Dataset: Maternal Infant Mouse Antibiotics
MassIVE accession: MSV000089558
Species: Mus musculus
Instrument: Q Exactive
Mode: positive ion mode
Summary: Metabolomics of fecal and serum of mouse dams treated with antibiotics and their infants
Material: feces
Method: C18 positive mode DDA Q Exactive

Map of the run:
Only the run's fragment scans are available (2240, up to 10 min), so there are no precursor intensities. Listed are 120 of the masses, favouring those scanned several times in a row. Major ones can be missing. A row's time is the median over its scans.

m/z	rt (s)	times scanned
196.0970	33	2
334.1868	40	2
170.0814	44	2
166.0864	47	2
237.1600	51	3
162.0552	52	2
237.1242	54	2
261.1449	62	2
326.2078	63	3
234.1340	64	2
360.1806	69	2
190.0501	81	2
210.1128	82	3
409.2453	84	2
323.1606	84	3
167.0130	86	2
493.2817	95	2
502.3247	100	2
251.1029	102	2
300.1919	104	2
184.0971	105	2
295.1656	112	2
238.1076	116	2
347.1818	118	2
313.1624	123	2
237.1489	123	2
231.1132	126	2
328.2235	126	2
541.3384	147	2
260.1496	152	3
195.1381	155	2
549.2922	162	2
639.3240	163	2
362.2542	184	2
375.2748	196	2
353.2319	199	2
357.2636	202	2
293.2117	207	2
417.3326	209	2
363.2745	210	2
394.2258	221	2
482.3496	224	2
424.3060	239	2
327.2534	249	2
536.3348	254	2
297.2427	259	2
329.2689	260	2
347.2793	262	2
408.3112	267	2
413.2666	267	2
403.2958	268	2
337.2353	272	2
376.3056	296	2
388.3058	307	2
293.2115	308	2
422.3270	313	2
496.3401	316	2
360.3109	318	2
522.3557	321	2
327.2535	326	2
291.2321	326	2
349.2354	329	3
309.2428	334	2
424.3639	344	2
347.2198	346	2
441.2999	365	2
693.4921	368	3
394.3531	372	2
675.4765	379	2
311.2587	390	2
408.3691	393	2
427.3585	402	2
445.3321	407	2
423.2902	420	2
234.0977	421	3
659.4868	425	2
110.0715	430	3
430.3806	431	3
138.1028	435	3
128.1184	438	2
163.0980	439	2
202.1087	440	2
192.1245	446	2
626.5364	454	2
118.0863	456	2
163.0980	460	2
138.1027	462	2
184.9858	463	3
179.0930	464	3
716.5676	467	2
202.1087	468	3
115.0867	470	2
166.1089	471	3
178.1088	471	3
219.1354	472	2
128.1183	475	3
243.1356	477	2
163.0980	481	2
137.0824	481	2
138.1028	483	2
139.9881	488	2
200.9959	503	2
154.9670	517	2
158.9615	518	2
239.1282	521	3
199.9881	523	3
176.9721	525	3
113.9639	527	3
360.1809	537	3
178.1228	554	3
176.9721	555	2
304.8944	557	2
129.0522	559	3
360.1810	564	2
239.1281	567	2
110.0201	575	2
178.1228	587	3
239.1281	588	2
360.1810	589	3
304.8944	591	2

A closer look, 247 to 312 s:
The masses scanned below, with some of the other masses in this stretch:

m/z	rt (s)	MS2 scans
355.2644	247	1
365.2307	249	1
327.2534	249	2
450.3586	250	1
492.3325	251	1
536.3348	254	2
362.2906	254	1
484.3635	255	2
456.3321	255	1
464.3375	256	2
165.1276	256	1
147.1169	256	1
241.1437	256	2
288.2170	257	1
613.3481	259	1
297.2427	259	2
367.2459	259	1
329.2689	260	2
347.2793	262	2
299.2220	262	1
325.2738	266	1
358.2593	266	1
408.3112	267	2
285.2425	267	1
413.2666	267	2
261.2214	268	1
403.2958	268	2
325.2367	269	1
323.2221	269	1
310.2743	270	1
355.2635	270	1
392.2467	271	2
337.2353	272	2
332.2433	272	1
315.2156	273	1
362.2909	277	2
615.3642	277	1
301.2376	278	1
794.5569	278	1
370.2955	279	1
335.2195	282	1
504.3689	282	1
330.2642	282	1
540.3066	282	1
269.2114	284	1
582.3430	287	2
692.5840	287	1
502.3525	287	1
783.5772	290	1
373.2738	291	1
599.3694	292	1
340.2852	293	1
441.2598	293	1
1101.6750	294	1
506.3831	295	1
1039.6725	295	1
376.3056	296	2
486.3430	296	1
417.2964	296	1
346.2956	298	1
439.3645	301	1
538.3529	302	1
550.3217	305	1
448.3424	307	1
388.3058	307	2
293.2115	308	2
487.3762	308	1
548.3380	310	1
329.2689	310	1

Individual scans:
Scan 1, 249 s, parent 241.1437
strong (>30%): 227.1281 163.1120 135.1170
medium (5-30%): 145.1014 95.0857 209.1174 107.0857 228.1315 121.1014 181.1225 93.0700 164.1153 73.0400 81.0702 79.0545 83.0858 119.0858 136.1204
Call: Likely formula C13H20O4 ([M+H]+, ion C13H21O4+). Confidence 0.99.
Assigned peaks:
- 227.1281 C12H19O4+ (loss of CH2)
- 209.1174 C12H17O3+ (loss of CH4O)
- 181.1225 C11H17O2+ (loss of C2H4O2)
- 163.1120 C11H15O+ (loss of C2H6O3)
- 145.1014 C11H13+
- 119.0858 C9H11+ (loss of C4H10O4)
- 107.0857 C8H11+ (loss of C5H10O4)
- 95.0857 C7H11+ (loss of C6H10O4)
- 93.0700 C7H9+ (loss of C6H12O4)
- 83.0858 C6H11+ (loss of C7H10O4)
- 81.0702 C6H9+ (loss of C7H12O4)
- 79.0545 C6H7+ (loss of C7H14O4)

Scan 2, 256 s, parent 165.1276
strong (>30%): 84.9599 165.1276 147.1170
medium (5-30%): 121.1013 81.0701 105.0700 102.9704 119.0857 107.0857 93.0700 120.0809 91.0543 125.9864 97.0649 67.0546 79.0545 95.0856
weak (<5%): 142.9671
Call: Ion formula C11H17O+; adduct and structure open.

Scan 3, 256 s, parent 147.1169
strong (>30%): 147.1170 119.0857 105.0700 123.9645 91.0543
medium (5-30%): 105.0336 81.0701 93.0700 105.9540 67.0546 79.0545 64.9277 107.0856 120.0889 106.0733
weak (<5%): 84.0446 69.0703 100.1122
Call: Ion formula C11H15+; adduct and structure open. May be an in-source fragment. Confidence 0.99.
Assigned peaks:
- 147.1170 C11H15+ precursor
- 119.0857 C9H11+ (loss of C2H4)
- 107.0856 C8H11+ (loss of C3H4)
- 105.0700 C8H9+ (loss of C3H6)
- 93.0700 C7H9+ (loss of C4H6)
- 91.0543 C7H7+ (loss of C4H8)
- 81.0701 C6H9+ (loss of C5H6)
- 79.0545 C6H7+ (loss of C5H8)
- 69.0703 C5H9+ (loss of C6H6)
- 67.0546 C5H7+ (loss of C6H8)

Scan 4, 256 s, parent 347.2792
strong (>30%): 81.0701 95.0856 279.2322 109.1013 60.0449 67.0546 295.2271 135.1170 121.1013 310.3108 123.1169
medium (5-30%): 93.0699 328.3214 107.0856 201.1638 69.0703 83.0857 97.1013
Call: Likely formula C19H38O5 ([M+H]+, ion C19H39O5+). Confidence 0.88.
Assigned peaks:
- 295.2271 C18H31O3+
- 279.2322 C18H31O2+
- 123.1169 C9H15+
- 109.1013 C8H13+
- 107.0856 C8H11+
- 97.1013 C7H13+
- 95.0856 C7H11+
- 93.0699 C7H9+
- 83.0857 C6H11+
- 81.0701 C6H9+
- 69.0703 C5H9+
- 67.0546 C5H7+

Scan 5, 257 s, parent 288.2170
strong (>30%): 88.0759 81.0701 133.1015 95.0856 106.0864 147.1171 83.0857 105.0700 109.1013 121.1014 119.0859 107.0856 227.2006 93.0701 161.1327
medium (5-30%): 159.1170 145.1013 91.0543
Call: Ion formula C15H30NO4+; adduct and structure open. Confidence 0.99.
Assigned peaks:
- 227.2006 C14H27O2+ (loss of CH3NO2)
- 161.1327 C12H17+
- 159.1170 C12H15+
- 147.1171 C11H15+
- 145.1013 C11H13+
- 119.0859 C9H11+
- 109.1013 C8H13+ (loss of C7H17NO4)
- 107.0856 C8H11+
- 105.0700 C8H9+
- 95.0856 C7H11+ (loss of C8H19NO4)
- 93.0701 C7H9+
- 91.0543 C7H7+
- 83.0857 C6H11+
- 81.0701 C6H9+

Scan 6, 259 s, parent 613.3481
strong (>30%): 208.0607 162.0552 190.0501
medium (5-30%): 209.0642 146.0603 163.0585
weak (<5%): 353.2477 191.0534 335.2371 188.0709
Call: No confident formula. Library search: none.

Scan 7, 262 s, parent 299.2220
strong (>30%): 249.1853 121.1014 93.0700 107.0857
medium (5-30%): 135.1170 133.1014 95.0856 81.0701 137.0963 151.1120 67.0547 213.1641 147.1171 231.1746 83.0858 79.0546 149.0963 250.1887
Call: Ion formula C17H31O4+; adduct and structure open. Confidence 1.00.
Assigned peaks:
- 249.1853 C16H25O2+
- 231.1746 C16H23O+
- 213.1641 C16H21+
- 151.1120 C10H15O+ (loss of C7H16O3)
- 149.0963 C10H13O+
- 147.1171 C11H15+
- 137.0963 C9H13O+ (loss of C8H18O3)
- 107.0857 C8H11+ (loss of C9H20O4)
- 95.0856 C7H11+
- 93.0700 C7H9+
- 83.0858 C6H11+
- 81.0701 C6H9+
- 79.0546 C6H7+
- 67.0547 C5H7+

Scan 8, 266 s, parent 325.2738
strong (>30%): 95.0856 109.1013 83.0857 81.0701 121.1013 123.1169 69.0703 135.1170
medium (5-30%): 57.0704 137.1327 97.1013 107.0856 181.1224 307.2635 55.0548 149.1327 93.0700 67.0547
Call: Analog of FA 18:2; mass difference +44.0262, +C2H4O. That gives C20H36O3 ([M+H]+). The link is tentative.
Assigned peaks:
- 307.2635 C20H35O2+ (loss of H2O)
- 181.1224 C11H17O2+ (loss of C9H20O)
- 149.1327 C11H17+ (loss of C9H20O3)
- 137.1327 C10H17+ (loss of C10H20O3)
- 123.1169 C9H15+
- 109.1013 C8H13+
- 107.0856 C8H11+
- 97.1013 C7H13+
- 95.0856 C7H11+
- 93.0700 C7H9+
- 83.0857 C6H11+
- 81.0701 C6H9+
- 69.0703 C5H9+
- 67.0547 C5H7+
- 57.0704 C4H9+

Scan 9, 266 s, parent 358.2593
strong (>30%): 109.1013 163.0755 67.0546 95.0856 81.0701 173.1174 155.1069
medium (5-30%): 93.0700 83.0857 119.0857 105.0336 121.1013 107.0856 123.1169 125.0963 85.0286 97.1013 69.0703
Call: Ion formula probably C19H36NO5+. Confidence 0.85.
Assigned peaks:
- 173.1174 C9H17O3+ (loss of C10H19NO2)
- 163.0755 C10H11O2+
- 155.1069 C9H15O2+
- 125.0963 C8H13O+
- 123.1169 C9H15+
- 119.0857 C9H11+
- 109.1013 C8H13+
- 107.0856 C8H11+
- 105.0336 C7H5O+
- 97.1013 C7H13+
- 95.0856 C7H11+
- 93.0700 C7H9+
- 85.0286 C4H5O2+
- 83.0857 C6H11+
- 81.0701 C6H9+
- 69.0703 C5H9+
- 67.0546 C5H7+

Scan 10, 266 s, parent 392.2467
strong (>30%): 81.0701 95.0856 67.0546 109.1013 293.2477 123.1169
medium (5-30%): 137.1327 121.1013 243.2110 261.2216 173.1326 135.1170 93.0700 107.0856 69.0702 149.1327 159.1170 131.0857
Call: Likely formula C19H34O5S ([M+NH4]+, ion C19H38NO5S+). Confidence 0.76.
Assigned peaks:
- 293.2477 C19H33O2+
- 261.2216 C18H29O+
- 243.2110 C18H27+
- 173.1326 C13H17+
- 159.1170 C12H15+
- 149.1327 C11H17+
- 137.1327 C10H17+
- 131.0857 C10H11+
- 123.1169 C9H15+
- 109.1013 C8H13+
- 107.0856 C8H11+
- 95.0856 C7H11+
- 93.0700 C7H9+
- 81.0701 C6H9+
- 69.0702 C5H9+
- 67.0546 C5H7+

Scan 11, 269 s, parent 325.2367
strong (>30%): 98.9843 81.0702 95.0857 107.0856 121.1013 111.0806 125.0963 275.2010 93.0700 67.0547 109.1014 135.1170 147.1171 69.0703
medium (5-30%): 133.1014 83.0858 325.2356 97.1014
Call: Ion formula probably C19H33O4+. This scan alone may not settle the call. Confidence 0.80.
Assigned peaks:
- 325.2356 C19H33O4+ precursor
- 275.2010 C18H27O2+
- 147.1171 C11H15+ (loss of C8H18O4)
- 125.0963 C8H13O+
- 111.0806 C7H11O+
- 109.1014 C8H13+
- 107.0856 C8H11+
- 97.1014 C7H13+
- 95.0857 C7H11+
- 93.0700 C7H9+
- 83.0858 C6H11+
- 81.0702 C6H9+
- 69.0703 C5H9+
- 67.0547 C5H7+

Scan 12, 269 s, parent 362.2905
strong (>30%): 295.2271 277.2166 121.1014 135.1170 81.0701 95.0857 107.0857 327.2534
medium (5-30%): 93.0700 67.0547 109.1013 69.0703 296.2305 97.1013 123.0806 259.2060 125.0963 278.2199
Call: Likely formula C19H36O5 ([M+NH4]+, ion C19H40NO5+). Confidence 0.99.
Assigned peaks:
- 327.2534 C19H35O4+ (loss of H2O + NH3)
- 295.2271 C18H31O3+
- 277.2166 C18H29O2+
- 259.2060 C18H27O+
- 125.0963 C8H13O+
- 123.0806 C8H11O+
- 109.1013 C8H13+
- 107.0857 C8H11+
- 97.1013 C7H13+
- 95.0857 C7H11+
- 93.0700 C7H9+
- 81.0701 C6H9+
- 69.0703 C5H9+
- 67.0547 C5H7+

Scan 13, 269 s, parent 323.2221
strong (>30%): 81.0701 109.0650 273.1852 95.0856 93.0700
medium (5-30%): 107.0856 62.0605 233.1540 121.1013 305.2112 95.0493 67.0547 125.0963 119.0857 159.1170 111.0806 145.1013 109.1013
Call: Ion formula C19H31O4+; adduct and structure open. Confidence 1.00.
Assigned peaks:
- 305.2112 C19H29O3+ (loss of H2O)
- 273.1852 C18H25O2+
- 233.1540 C15H21O2+ (loss of C4H10O2)
- 159.1170 C12H15+ (loss of C7H16O4)
- 145.1013 C11H13+ (loss of C8H18O4)
- 125.0963 C8H13O+ (loss of C11H18O3)
- 119.0857 C9H11+
- 111.0806 C7H11O+
- 109.1013 C8H13+
- 109.0650 C7H9O+
- 107.0856 C8H11+
- 95.0856 C7H11+
- 95.0493 C6H7O+
- 93.0700 C7H9+
- 81.0701 C6H9+
- 67.0547 C5H7+

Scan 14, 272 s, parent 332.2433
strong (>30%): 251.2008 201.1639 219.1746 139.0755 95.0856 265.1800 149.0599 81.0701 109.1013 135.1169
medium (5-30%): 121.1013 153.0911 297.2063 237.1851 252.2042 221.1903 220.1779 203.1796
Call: Ion formula C17H34NO5+; adduct and structure open. Confidence 1.00.
Assigned peaks:
- 297.2063 C17H29O4+ (loss of H2O + NH3)
- 265.1800 C16H25O3+
- 251.2008 C16H27O2+
- 237.1851 C15H25O2+
- 221.1903 C15H25O+
- 219.1746 C15H23O+
- 203.1796 C15H23+
- 201.1639 C15H21+
- 153.0911 C9H13O2+
- 149.0599 C9H9O2+
- 139.0755 C8H11O2+
- 109.1013 C8H13+
- 95.0856 C7H11+
- 81.0701 C6H9+

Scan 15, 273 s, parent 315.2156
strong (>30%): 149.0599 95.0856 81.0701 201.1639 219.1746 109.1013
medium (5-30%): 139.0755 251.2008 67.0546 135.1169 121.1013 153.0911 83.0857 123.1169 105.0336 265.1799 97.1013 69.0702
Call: Likely formula C17H30O5 ([M+H]+, ion C17H31O5+). Confidence 0.94.
Assigned peaks:
- 265.1799 C16H25O3+
- 251.2008 C16H27O2+ (loss of CH2O2 + H2O)
- 219.1746 C15H23O+
- 201.1639 C15H21+
- 153.0911 C9H13O2+ (loss of C8H18O3)
- 149.0599 C9H9O2+
- 139.0755 C8H11O2+ (loss of C9H20O3)
- 123.1169 C9H15+ (loss of C8H16O5)
- 109.1013 C8H13+
- 105.0336 C7H5O+
- 97.1013 C7H13+
- 95.0856 C7H11+
- 83.0857 C6H11+
- 81.0701 C6H9+
- 69.0702 C5H9+
- 67.0546 C5H7+

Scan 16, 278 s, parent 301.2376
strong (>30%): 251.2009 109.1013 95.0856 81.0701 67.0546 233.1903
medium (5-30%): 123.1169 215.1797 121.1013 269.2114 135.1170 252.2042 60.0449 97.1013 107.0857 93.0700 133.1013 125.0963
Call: Likely formula C17H32O4 ([M+H]+, ion C17H33O4+). Confidence 0.99.
Assigned peaks:
- 269.2114 C16H29O3+ (loss of CH4O)
- 251.2009 C16H27O2+
- 233.1903 C16H25O+
- 215.1797 C16H23+
- 125.0963 C8H13O+ (loss of C9H20O3)
- 123.1169 C9H15+ (loss of C8H18O4)
- 109.1013 C8H13+ (loss of C9H20O4)
- 107.0857 C8H11+
- 97.1013 C7H13+
- 95.0856 C7H11+
- 93.0700 C7H9+
- 81.0701 C6H9+
- 67.0546 C5H7+
Structure candidates for C17H32O4 [M+H]+, most likely first:
- 49% methyl 16-hydroxy-9-oxohexadecanoate, COC(=O)CCCCCCCC(=O)CCCCCCCO
- 5% methyl 16-hydroxy-8-oxohexadecanoate, COC(=O)CCCCCCC(=O)CCCCCCCCO
- 46% none of these

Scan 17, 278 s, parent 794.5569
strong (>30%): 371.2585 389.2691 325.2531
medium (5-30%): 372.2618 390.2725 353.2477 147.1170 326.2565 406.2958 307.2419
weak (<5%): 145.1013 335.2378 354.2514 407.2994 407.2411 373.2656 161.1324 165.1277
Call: Ion formula C48H76NO8+; adduct and structure open. This ion alone may not settle the call. Confidence 0.90.
Assigned peaks:
- 406.2958 C24H40NO4+
- 389.2691 C24H37O4+
- 371.2585 C24H35O3+
- 353.2477 C24H33O2+
- 335.2378 C24H31O+
- 325.2531 C23H33O+
- 307.2419 C23H31+
- 147.1170 C11H15+
- 145.1013 C11H13+

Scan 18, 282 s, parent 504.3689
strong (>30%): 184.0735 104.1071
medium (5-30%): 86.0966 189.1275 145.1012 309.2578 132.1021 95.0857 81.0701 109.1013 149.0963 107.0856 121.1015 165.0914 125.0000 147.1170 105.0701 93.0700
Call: Level 4: C30H50NO5+.
Assigned peaks:
- 309.2578 C23H33+ (loss of C7H17NO5)
- 189.1275 C13H17O+
- 165.0914 C10H13O2+
- 149.0963 C10H13O+
- 147.1170 C11H15+
- 145.1012 C11H13+
- 132.1021 C6H14NO2+
- 109.1013 C8H13+
- 107.0856 C8H11+
- 105.0701 C8H9+
- 104.1071 C5H14NO+
- 95.0857 C7H11+
- 93.0700 C7H9+
- 86.0966 C5H12N+
- 81.0701 C6H9+

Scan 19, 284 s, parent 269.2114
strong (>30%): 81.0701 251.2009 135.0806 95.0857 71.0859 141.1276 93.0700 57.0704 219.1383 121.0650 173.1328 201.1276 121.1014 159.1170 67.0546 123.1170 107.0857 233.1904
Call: Level 3: related to the [M+H]+ ion of Protolichesterinic acid, C=C1C(=O)OC(CCCCCCCCCCCCC)C1C(=O)O, with -C3H4O (-56.0262 Da). Formula C16H28O3, [M+H]+. The formula is firmer than the structure.
Assigned peaks:
- 251.2009 C16H27O2+ (loss of H2O)
- 233.1904 C16H25O+ (loss of 2 H2O)
- 173.1328 C13H17+
- 135.0806 C9H11O+
- 121.0650 C8H9O+
- 107.0857 C8H11+ (loss of C8H18O3)
- 95.0857 C7H11+ (loss of C9H18O3)
- 93.0700 C7H9+ (loss of C9H20O3)
- 81.0701 C6H9+ (loss of C10H20O3)
- 71.0859 C5H11+ (loss of C11H18O3)
- 67.0546 C5H7+
- 57.0704 C4H9+

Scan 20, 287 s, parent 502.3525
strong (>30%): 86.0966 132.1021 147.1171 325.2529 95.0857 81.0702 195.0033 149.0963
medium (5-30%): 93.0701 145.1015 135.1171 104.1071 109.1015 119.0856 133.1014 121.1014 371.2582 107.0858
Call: Likely formula C30H47NO5 ([M+H]+, ion C30H48NO5+). Confidence 0.82.
Assigned peaks:
- 371.2582 C24H35O3+ (loss of C6H13NO2)
- 325.2529 C23H33O+ (loss of C7H15NO4)
- 149.0963 C10H13O+
- 147.1171 C11H15+
- 145.1015 C11H13+
- 132.1021 C6H14NO2+
- 119.0856 C9H11+
- 109.1015 C8H13+
- 107.0858 C8H11+
- 104.1071 C5H14NO+
- 95.0857 C7H11+
- 93.0701 C7H9+
- 86.0966 C5H12N+
- 81.0702 C6H9+

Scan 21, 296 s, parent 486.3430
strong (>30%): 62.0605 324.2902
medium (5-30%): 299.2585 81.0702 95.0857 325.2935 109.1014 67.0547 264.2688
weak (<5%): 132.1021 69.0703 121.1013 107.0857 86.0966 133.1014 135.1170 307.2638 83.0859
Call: Ion formula probably C26H48NO7+. Confidence 0.51.
Assigned peaks:
- 324.2902 C20H38NO2+ (loss of C6H10O5)
- 299.2585 C18H35O3+ (loss of C8H13NO4)
- 264.2688 C18H34N+
- 132.1021 C6H14NO2+
- 109.1014 C8H13+
- 107.0857 C8H11+
- 95.0857 C7H11+
- 86.0966 C5H12N+
- 81.0702 C6H9+
- 69.0703 C5H9+
- 67.0547 C5H7+
- 62.0605 C2H8NO+
Structure candidates for C26H47NO7 [M+H]+, most likely first:
- 7% CCCCCC=CCC=CCCCCCCCC(=O)NCCOC1OC(CO)C(O)C(O)C1O (in silico)
- 5% CCCCCC=CCC=CCCCCCCCC(=O)N(CCO)C1OC(CO)C(O)C(O)C1O (in silico)
- 88% none of these

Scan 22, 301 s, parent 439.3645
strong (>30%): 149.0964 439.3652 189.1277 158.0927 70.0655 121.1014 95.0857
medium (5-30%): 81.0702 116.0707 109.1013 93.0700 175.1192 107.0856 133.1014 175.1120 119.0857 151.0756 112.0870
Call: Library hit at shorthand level: FA 18:1 amide of arginine | C24H46N4O3 | [M+H]+. Double-bond position and branching are not determined.
Assigned peaks:
- 439.3652 C24H47N4O3+ precursor
- 189.1277 C13H17O+
- 175.1192 C6H15N4O2+
- 158.0927 C6H12N3O2+
- 151.0756 C9H11O2+
- 149.0964 C10H13O+
- 119.0857 C9H11+
- 116.0707 C5H10NO2+
- 112.0870 C5H10N3+
- 109.1013 C8H13+
- 107.0856 C8H11+
- 95.0857 C7H11+
- 93.0700 C7H9+
- 81.0702 C6H9+
- 70.0655 C4H8N+

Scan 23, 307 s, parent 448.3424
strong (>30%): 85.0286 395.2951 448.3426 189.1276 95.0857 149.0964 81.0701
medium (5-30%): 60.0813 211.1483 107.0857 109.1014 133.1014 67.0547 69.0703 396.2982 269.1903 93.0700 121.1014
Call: Ion formula C27H46NO4+; adduct and structure open. Confidence 1.00.
Assigned peaks:
- 448.3426 C27H46NO4+ precursor
- 395.2951 C27H39O2+ (loss of 2 H2O + NH3)
- 211.1483 C16H19+
- 189.1276 C13H17O+
- 149.0964 C10H13O+
- 109.1014 C8H13+
- 107.0857 C8H11+
- 95.0857 C7H11+
- 93.0700 C7H9+
- 85.0286 C4H5O2+
- 81.0701 C6H9+
- 69.0703 C5H9+
- 67.0547 C5H7+
- 60.0813 C3H10N+

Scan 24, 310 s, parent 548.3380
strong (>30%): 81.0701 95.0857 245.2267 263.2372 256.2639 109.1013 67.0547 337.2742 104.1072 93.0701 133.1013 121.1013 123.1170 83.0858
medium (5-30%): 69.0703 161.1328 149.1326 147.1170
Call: Ion formula probably C26H50N3O7S+. This scan alone may not settle the call. Confidence 0.75.
Assigned peaks:
- 337.2742 C21H37O3+
- 263.2372 C18H31O+
- 256.2639 C16H34NO+
- 245.2267 C18H29+
- 161.1328 C12H17+
- 149.1326 C11H17+
- 147.1170 C11H15+
- 123.1170 C9H15+
- 109.1013 C8H13+
- 104.1072 C5H14NO+
- 95.0857 C7H11+
- 93.0701 C7H9+
- 83.0858 C6H11+
- 81.0701 C6H9+
- 69.0703 C5H9+
- 67.0547 C5H7+

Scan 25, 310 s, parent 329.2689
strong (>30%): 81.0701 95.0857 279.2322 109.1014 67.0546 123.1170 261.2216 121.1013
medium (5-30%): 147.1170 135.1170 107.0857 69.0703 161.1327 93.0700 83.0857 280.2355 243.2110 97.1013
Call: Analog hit: FA 18:1;O2 | [M+H]+ | delta +14.0157 | +CH2. Likely C19H36O4, observed as [M+H]+. Most simply one more CH2 (methylated form or homolog), position undetermined. The link is tentative.
Assigned peaks:
- 279.2322 C18H31O2+
- 261.2216 C18H29O+
- 161.1327 C12H17+
- 147.1170 C11H15+
- 123.1170 C9H15+
- 109.1014 C8H13+
- 107.0857 C8H11+
- 97.1013 C7H13+
- 95.0857 C7H11+
- 93.0700 C7H9+
- 83.0857 C6H11+
- 81.0701 C6H9+
- 69.0703 C5H9+
- 67.0546 C5H7+

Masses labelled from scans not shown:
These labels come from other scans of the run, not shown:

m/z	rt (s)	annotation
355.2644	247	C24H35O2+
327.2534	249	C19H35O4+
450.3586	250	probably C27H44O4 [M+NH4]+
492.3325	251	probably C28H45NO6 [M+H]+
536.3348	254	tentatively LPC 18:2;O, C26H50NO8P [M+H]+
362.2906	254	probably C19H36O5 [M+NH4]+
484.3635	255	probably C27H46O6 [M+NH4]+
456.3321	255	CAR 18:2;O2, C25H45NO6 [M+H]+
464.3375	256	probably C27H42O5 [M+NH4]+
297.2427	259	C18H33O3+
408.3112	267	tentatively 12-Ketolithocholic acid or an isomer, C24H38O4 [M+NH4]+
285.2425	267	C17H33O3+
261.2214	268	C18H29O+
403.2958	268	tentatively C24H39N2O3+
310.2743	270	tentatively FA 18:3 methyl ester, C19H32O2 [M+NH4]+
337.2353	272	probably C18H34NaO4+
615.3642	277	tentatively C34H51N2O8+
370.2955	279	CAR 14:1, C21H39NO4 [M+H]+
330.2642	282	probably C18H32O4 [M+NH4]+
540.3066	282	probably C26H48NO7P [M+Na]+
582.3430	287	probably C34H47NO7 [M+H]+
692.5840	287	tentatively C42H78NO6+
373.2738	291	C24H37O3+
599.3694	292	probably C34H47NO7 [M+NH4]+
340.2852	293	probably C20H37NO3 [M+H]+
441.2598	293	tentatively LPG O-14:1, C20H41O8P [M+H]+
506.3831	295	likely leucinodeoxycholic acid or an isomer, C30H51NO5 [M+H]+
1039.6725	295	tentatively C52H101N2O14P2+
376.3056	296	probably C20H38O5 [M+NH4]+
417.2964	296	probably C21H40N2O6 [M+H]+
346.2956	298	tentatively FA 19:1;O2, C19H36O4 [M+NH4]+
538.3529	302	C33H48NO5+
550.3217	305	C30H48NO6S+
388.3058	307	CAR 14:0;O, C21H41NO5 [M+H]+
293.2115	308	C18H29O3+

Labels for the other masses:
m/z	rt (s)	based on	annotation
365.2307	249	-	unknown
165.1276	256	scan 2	probably C11H17O+
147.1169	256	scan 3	C11H15+
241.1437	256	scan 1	probably C13H20O4 [M+H]+
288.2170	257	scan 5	C15H30NO4+
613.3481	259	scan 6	unknown
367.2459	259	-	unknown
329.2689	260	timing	probably [M+H-H2O]+ of the molecule that gives 347.2793 (C19H38O5)
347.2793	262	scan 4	probably C19H38O5 [M+H]+
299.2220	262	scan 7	C17H31O4+
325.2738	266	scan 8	probably C20H36O3 [M+H]+
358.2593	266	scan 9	tentatively C19H36NO5+
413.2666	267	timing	probably [M+Na]+ of the molecule that gives 408.3112 (tentatively 12-Ketolithocholic acid or an isomer)
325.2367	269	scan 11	tentatively C19H33O4+
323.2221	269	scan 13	C19H31O4+
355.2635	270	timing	probably [M+H-2H2O]+ of the molecule that gives 408.3112 (tentatively 12-Ketolithocholic acid or an isomer)
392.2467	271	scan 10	probably C19H34O5S [M+NH4]+
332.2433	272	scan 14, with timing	probably [M+NH4]+ of the molecule that gives 315.2156 (C17H30O5)
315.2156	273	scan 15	probably C17H30O5 [M+H]+
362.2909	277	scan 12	probably C19H36O5 [M+NH4]+
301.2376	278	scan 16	probably C17H32O4 [M+H]+
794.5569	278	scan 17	probably C48H76NO8+
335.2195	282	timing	probably [M+Na]+ of the molecule that gives 330.2642 (C18H32O4)
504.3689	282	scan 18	C30H50NO5+
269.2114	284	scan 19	probably C16H28O3 [M+H]+
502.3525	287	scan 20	probably C30H47NO5 [M+H]+
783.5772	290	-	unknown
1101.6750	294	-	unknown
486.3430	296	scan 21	tentatively C26H48NO7+
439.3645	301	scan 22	putatively FA 18:1 amide of arginine, C24H46N4O3 [M+H]+
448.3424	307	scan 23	C27H46NO4+
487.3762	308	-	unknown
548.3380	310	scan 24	tentatively C26H50N3O7S+
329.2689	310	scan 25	probably C19H36O4 [M+H]+

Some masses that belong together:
- At 262 s, 2 masses probably come from one molecule, C19H38O5: 347.2793 [M+H]+ and 329.2689 [M+H-H2O]+.
- At 267 s, 3 masses probably come from one molecule, tentatively 12-Ketolithocholic acid or an isomer (C24H38O4): 408.3112 [M+NH4]+, 413.2666 [M+Na]+ and 355.2635 [M+H-2H2O]+.
- At 273 s, 2 masses probably come from one molecule, C17H30O5: 315.2156 [M+H]+ and 332.2433 [M+NH4]+.
- At 282 s, 2 masses probably come from one molecule, C18H32O4: 330.2642 [M+NH4]+ and 335.2195 [M+Na]+.